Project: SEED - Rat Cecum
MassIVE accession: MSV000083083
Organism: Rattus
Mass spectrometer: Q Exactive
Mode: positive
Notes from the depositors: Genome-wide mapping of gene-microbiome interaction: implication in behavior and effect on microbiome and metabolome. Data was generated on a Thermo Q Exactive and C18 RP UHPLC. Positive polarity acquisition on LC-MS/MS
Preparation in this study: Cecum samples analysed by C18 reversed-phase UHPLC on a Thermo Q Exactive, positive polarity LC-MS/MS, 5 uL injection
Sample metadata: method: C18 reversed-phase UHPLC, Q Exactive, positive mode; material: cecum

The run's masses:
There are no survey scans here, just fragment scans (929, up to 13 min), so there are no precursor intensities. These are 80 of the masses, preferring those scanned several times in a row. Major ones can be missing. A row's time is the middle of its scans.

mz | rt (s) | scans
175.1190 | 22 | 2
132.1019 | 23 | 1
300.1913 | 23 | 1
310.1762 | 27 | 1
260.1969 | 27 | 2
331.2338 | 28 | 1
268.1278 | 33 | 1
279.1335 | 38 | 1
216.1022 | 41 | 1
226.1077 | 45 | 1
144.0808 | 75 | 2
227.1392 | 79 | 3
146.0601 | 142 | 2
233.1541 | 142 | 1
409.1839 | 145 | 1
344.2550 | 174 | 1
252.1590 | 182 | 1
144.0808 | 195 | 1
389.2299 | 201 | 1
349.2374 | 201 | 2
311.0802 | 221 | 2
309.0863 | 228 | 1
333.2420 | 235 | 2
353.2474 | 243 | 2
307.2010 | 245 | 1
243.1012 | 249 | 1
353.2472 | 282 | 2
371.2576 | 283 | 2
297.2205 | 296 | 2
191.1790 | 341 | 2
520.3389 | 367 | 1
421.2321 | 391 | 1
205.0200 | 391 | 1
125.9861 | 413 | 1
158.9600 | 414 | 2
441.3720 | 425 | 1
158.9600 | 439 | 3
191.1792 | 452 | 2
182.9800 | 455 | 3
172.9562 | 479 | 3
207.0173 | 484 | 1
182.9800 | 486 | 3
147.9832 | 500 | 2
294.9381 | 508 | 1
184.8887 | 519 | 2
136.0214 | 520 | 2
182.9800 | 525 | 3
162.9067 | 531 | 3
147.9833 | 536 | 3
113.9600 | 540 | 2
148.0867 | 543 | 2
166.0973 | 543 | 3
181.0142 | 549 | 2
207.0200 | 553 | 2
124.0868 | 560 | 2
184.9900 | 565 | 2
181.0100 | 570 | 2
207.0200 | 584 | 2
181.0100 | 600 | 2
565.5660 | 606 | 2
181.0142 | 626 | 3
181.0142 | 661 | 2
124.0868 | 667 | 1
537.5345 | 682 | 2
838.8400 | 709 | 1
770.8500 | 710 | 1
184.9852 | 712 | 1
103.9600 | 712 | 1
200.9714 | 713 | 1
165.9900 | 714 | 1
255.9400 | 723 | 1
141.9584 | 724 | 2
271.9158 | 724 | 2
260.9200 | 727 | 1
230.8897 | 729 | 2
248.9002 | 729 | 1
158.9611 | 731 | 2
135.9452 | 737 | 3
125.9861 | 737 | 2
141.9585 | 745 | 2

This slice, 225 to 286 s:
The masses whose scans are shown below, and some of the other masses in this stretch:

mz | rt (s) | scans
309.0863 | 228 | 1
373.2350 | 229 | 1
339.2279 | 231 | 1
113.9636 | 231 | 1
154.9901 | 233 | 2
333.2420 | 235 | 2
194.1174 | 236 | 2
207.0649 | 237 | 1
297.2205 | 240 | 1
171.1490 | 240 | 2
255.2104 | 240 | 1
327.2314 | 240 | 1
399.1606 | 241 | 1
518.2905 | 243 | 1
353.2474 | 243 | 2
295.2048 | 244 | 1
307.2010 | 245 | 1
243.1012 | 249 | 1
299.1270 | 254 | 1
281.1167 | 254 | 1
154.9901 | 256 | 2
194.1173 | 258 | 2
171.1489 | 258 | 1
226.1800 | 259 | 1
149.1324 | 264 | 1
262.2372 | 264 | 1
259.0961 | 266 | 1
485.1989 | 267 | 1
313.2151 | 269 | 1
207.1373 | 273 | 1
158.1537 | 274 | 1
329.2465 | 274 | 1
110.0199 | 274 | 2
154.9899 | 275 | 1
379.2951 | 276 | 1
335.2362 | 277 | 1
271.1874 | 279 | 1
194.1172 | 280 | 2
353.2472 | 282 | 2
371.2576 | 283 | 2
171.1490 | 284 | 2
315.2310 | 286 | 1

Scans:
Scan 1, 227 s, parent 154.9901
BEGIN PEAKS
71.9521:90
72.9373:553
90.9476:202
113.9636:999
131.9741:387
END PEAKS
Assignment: Likely inorganic or metal-containing ion. Estimated probability 0.80.

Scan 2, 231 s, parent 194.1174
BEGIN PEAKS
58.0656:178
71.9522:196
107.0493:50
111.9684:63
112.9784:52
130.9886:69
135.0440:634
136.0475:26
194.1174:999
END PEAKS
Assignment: C11H16NO2+; most likely C11H16NO2 as [M]+. No structure assigned. Estimated probability 0.81.
Chance of each structure for C11H16NO2 [M]+:
- 0.48 (4-carboxyphenyl)methyl-trimethylazanium, C[N+](C)(C)Cc1ccc(C(=O)O)cc1
- 0.03 (3-carboxyphenyl)methyl-trimethylazanium, C[N+](C)(C)Cc1cccc(C(=O)O)c1
- 0.49 something else
Peak assignments:
- 194.1174: C11H16NO2+ precursor
- 135.0440: C8H7O2+ (loss of C3H9N)
- 107.0493: C7H7O+ (loss of C4H9NO)
- 58.0656: C3H8N+

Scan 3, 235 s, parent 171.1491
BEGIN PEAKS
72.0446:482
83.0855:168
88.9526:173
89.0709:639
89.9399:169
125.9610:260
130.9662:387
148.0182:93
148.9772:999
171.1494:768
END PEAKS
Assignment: Best ion formula, uncertain: C9H19N2O+.

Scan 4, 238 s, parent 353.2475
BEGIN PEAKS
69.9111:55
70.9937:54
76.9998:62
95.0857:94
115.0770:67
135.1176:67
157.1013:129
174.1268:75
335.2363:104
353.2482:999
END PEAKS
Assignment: Best ion formula, uncertain: C24H33O2+. Estimated probability 0.85.
Chance of each structure:
- 0.12 C=C1CC2(C)C(CCC23OCCCC3=C)C2CCC3=CC(=O)CCC3C12 as [M+H]+
- 0.10 C=C1CC2(CC)C(CCC23OCCC3=C)C2CCC3=CC(=O)CCC3C12 as [M+H]+
- 0.09 3-oxochola-4,6-dien-24-oate, CC(CCC(=O)O)C1CCC2C3C=CC4=CC(=O)CCC4(C)C3CCC12C as [M+H-H2O]+
- 0.69 something else
Peak assignments:
- 353.2482: C24H33O2+ precursor
- 335.2363: C24H31O+ (loss of H2O)
- 157.1013: C12H13+
- 135.1176: C10H15+
- 95.0857: C7H11+

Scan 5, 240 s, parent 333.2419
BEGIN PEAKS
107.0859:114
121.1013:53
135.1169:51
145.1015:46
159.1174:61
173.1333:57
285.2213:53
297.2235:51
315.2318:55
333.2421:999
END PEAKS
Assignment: C21H33O3+; most likely C21H32O3 as [M+H]+. No structure assigned. Estimated probability 0.84. Likely class: Steroids and steroid derivatives.
Chance of each structure:
- 0.41 5beta-dihydrodeoxycorticosterone, CC12CCC(=O)CC1CCC1C2CCC2(C)C(C(=O)CO)CCC12 as [M+H]+
- 0.12 Alfaxalone, CC(=O)C1CCC2C3CCC4CC(O)CCC4(C)C3C(=O)CC12C as [M+H]+
- 0.08 CC1CCC2C(C1)C(=O)CC1C2CCC2(C)C(C(=O)CO)CCC12 as [M+H]+
- 0.06 CC12CC(C=O)C(=O)CC1CCC1C2CCC2(C)C1CCC2(C)O as [M+H]+
- 0.06 Tetrahydrodeoxycortisol, CC12CCC(O)CC1CCC1C2CCC2(C)C1CCC2(O)C(=O)CO as [M+H-H2O]+
- 0.27 something else
Peak assignments:
- 333.2421: C21H33O3+ precursor
- 315.2318: C21H31O2+ (loss of H2O)
- 285.2213: C20H29O+ (loss of CH4O2)
- 173.1333: C13H17+
- 159.1174: C12H15+
- 145.1015: C11H13+
- 135.1169: C10H15+
- 121.1013: C9H13+
- 107.0859: C8H11+

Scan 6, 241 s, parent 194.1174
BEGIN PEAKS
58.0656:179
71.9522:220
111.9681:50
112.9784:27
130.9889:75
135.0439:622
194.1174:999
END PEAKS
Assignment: C11H16NO2+; most likely C11H16NO2 as [M]+. No structure assigned. Estimated probability 0.81.
Chance of each structure for C11H16NO2 [M]+:
- 0.48 (4-carboxyphenyl)methyl-trimethylazanium, C[N+](C)(C)Cc1ccc(C(=O)O)cc1
- 0.03 (3-carboxyphenyl)methyl-trimethylazanium, C[N+](C)(C)Cc1cccc(C(=O)O)c1
- 0.49 something else
Peak assignments:
- 194.1174: C11H16NO2+ precursor
- 135.0439: C8H7O2+ (loss of C3H9N)
- 58.0656: C3H8N+

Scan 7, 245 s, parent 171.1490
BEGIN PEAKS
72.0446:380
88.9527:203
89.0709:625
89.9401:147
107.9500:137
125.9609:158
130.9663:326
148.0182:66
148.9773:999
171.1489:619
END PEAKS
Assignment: Best ion formula, uncertain: C9H19N2O+.

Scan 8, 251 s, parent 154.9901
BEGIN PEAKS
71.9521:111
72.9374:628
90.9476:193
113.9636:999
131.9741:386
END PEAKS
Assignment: Likely inorganic or metal-containing ion. Estimated probability 0.80.

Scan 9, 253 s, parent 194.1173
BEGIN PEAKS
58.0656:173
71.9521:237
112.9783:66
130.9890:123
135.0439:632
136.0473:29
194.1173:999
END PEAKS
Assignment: C11H16NO2+; most likely C11H16NO2 as [M]+. No structure assigned. Estimated probability 0.81.
Chance of each structure for C11H16NO2 [M]+:
- 0.48 (4-carboxyphenyl)methyl-trimethylazanium, C[N+](C)(C)Cc1ccc(C(=O)O)cc1
- 0.03 (3-carboxyphenyl)methyl-trimethylazanium, C[N+](C)(C)Cc1cccc(C(=O)O)c1
- 0.49 something else
Peak assignments:
- 194.1173: C11H16NO2+ precursor
- 135.0439: C8H7O2+ (loss of C3H9N)
- 58.0656: C3H8N+

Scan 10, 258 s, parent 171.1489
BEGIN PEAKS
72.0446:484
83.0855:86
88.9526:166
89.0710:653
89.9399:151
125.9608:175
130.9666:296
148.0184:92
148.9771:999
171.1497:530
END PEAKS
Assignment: Best ion formula, uncertain: C9H19N2O+.

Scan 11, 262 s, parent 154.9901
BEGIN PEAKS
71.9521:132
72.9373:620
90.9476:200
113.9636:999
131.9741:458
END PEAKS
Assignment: Likely inorganic or metal-containing ion. Estimated probability 0.80.

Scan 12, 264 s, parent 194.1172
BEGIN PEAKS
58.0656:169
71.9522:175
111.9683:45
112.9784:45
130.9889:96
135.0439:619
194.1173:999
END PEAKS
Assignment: C11H16NO2+; most likely C11H16NO2 as [M]+. No structure assigned. Estimated probability 0.81.
Chance of each structure for C11H16NO2 [M]+:
- 0.48 (4-carboxyphenyl)methyl-trimethylazanium, C[N+](C)(C)Cc1ccc(C(=O)O)cc1
- 0.03 (3-carboxyphenyl)methyl-trimethylazanium, C[N+](C)(C)Cc1cccc(C(=O)O)c1
- 0.49 something else
Peak assignments:
- 194.1173: C11H16NO2+ precursor
- 135.0439: C8H7O2+ (loss of C3H9N)
- 58.0656: C3H8N+

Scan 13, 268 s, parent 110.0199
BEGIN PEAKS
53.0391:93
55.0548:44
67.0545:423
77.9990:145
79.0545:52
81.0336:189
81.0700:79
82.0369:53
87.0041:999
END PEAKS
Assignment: Likely inorganic or metal-containing ion. A better scan would help confirm this. Estimated probability 0.90.

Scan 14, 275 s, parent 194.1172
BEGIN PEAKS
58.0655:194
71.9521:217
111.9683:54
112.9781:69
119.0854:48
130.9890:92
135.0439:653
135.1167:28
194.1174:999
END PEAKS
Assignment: C11H16NO2+; most likely C11H16NO2 as [M]+. No structure assigned. Estimated probability 0.80.
Chance of each structure for C11H16NO2 [M]+:
- 0.48 (4-carboxyphenyl)methyl-trimethylazanium, C[N+](C)(C)Cc1ccc(C(=O)O)cc1
- 0.03 (3-carboxyphenyl)methyl-trimethylazanium, C[N+](C)(C)Cc1cccc(C(=O)O)c1
- 0.49 something else
Peak assignments:
- 194.1174: C11H16NO2+ precursor
- 135.1167: C10H15+ (loss of CHNO2)
- 135.0439: C8H7O2+ (loss of C3H9N)
- 119.0854: C9H11+ (loss of C2H5NO2)
- 58.0655: C3H8N+

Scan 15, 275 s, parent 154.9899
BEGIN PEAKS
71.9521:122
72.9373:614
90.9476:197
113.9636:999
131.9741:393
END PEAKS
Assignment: Likely inorganic or metal-containing ion. Estimated probability 0.80.

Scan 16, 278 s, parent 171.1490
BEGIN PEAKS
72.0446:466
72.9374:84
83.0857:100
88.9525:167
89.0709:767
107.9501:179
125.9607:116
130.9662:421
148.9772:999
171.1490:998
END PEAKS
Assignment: Best ion formula, uncertain: C9H19N2O+.

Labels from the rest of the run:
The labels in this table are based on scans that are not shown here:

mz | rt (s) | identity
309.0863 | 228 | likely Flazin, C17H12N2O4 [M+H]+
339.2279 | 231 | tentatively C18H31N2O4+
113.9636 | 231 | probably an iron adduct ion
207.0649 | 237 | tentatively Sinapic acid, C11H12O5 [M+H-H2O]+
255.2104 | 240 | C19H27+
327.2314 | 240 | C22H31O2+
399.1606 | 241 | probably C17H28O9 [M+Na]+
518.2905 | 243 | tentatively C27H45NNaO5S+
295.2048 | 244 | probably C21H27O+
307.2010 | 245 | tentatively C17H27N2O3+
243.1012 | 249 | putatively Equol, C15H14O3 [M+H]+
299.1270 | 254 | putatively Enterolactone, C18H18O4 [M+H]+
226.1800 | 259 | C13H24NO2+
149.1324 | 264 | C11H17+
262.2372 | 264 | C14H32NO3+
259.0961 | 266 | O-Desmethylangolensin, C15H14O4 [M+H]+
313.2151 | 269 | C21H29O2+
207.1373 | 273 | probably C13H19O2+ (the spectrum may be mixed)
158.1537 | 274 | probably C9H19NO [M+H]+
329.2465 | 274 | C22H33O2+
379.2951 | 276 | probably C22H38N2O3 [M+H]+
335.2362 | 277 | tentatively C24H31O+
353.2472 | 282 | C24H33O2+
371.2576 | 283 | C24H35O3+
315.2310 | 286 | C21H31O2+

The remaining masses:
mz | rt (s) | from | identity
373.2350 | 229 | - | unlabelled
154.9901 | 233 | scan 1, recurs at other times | probably an inorganic or metal-containing ion (perhaps background, or a peak's tail)
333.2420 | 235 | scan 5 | probably C21H32O3 [M+H]+
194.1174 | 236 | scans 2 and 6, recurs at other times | probably C11H16NO2 [M]+ (perhaps background, or a peak's tail)
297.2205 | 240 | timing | probably [M+H-2H2O]+ of the molecule that gives 333.2420 (C21H32O3)
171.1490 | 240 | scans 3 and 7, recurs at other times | tentatively C9H19N2O+ (perhaps background, or a peak's tail)
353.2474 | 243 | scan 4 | tentatively C24H33O2+
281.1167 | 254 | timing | probably [M+H-H2O]+ of the molecule that gives 299.1270 (putatively Enterolactone)
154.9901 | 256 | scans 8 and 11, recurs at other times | probably an inorganic or metal-containing ion (perhaps background, or a peak's tail)
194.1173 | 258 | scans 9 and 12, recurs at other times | probably C11H16NO2 [M]+ (perhaps background, or a peak's tail)
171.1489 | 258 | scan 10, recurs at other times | tentatively C9H19N2O+ (perhaps background, or a peak's tail)
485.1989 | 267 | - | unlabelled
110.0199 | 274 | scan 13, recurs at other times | probably an inorganic or metal-containing ion (perhaps background, or a peak's tail)
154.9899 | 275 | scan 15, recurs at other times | probably an inorganic or metal-containing ion (perhaps background, or a peak's tail)
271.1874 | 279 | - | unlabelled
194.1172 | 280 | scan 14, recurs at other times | probably C11H16NO2 [M]+ (perhaps background, or a peak's tail)
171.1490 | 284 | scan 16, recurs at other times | tentatively C9H19N2O+ (perhaps background, or a peak's tail)

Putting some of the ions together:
- At 235 s, 2 masses probably come from one molecule, C21H32O3: 333.2420 [M+H]+ and 297.2205 [M+H-2H2O]+.
- At 254 s, 2 masses probably come from one molecule, putatively Enterolactone (C18H18O4): 299.1270 [M+H]+ and 281.1167 [M+H-H2O]+.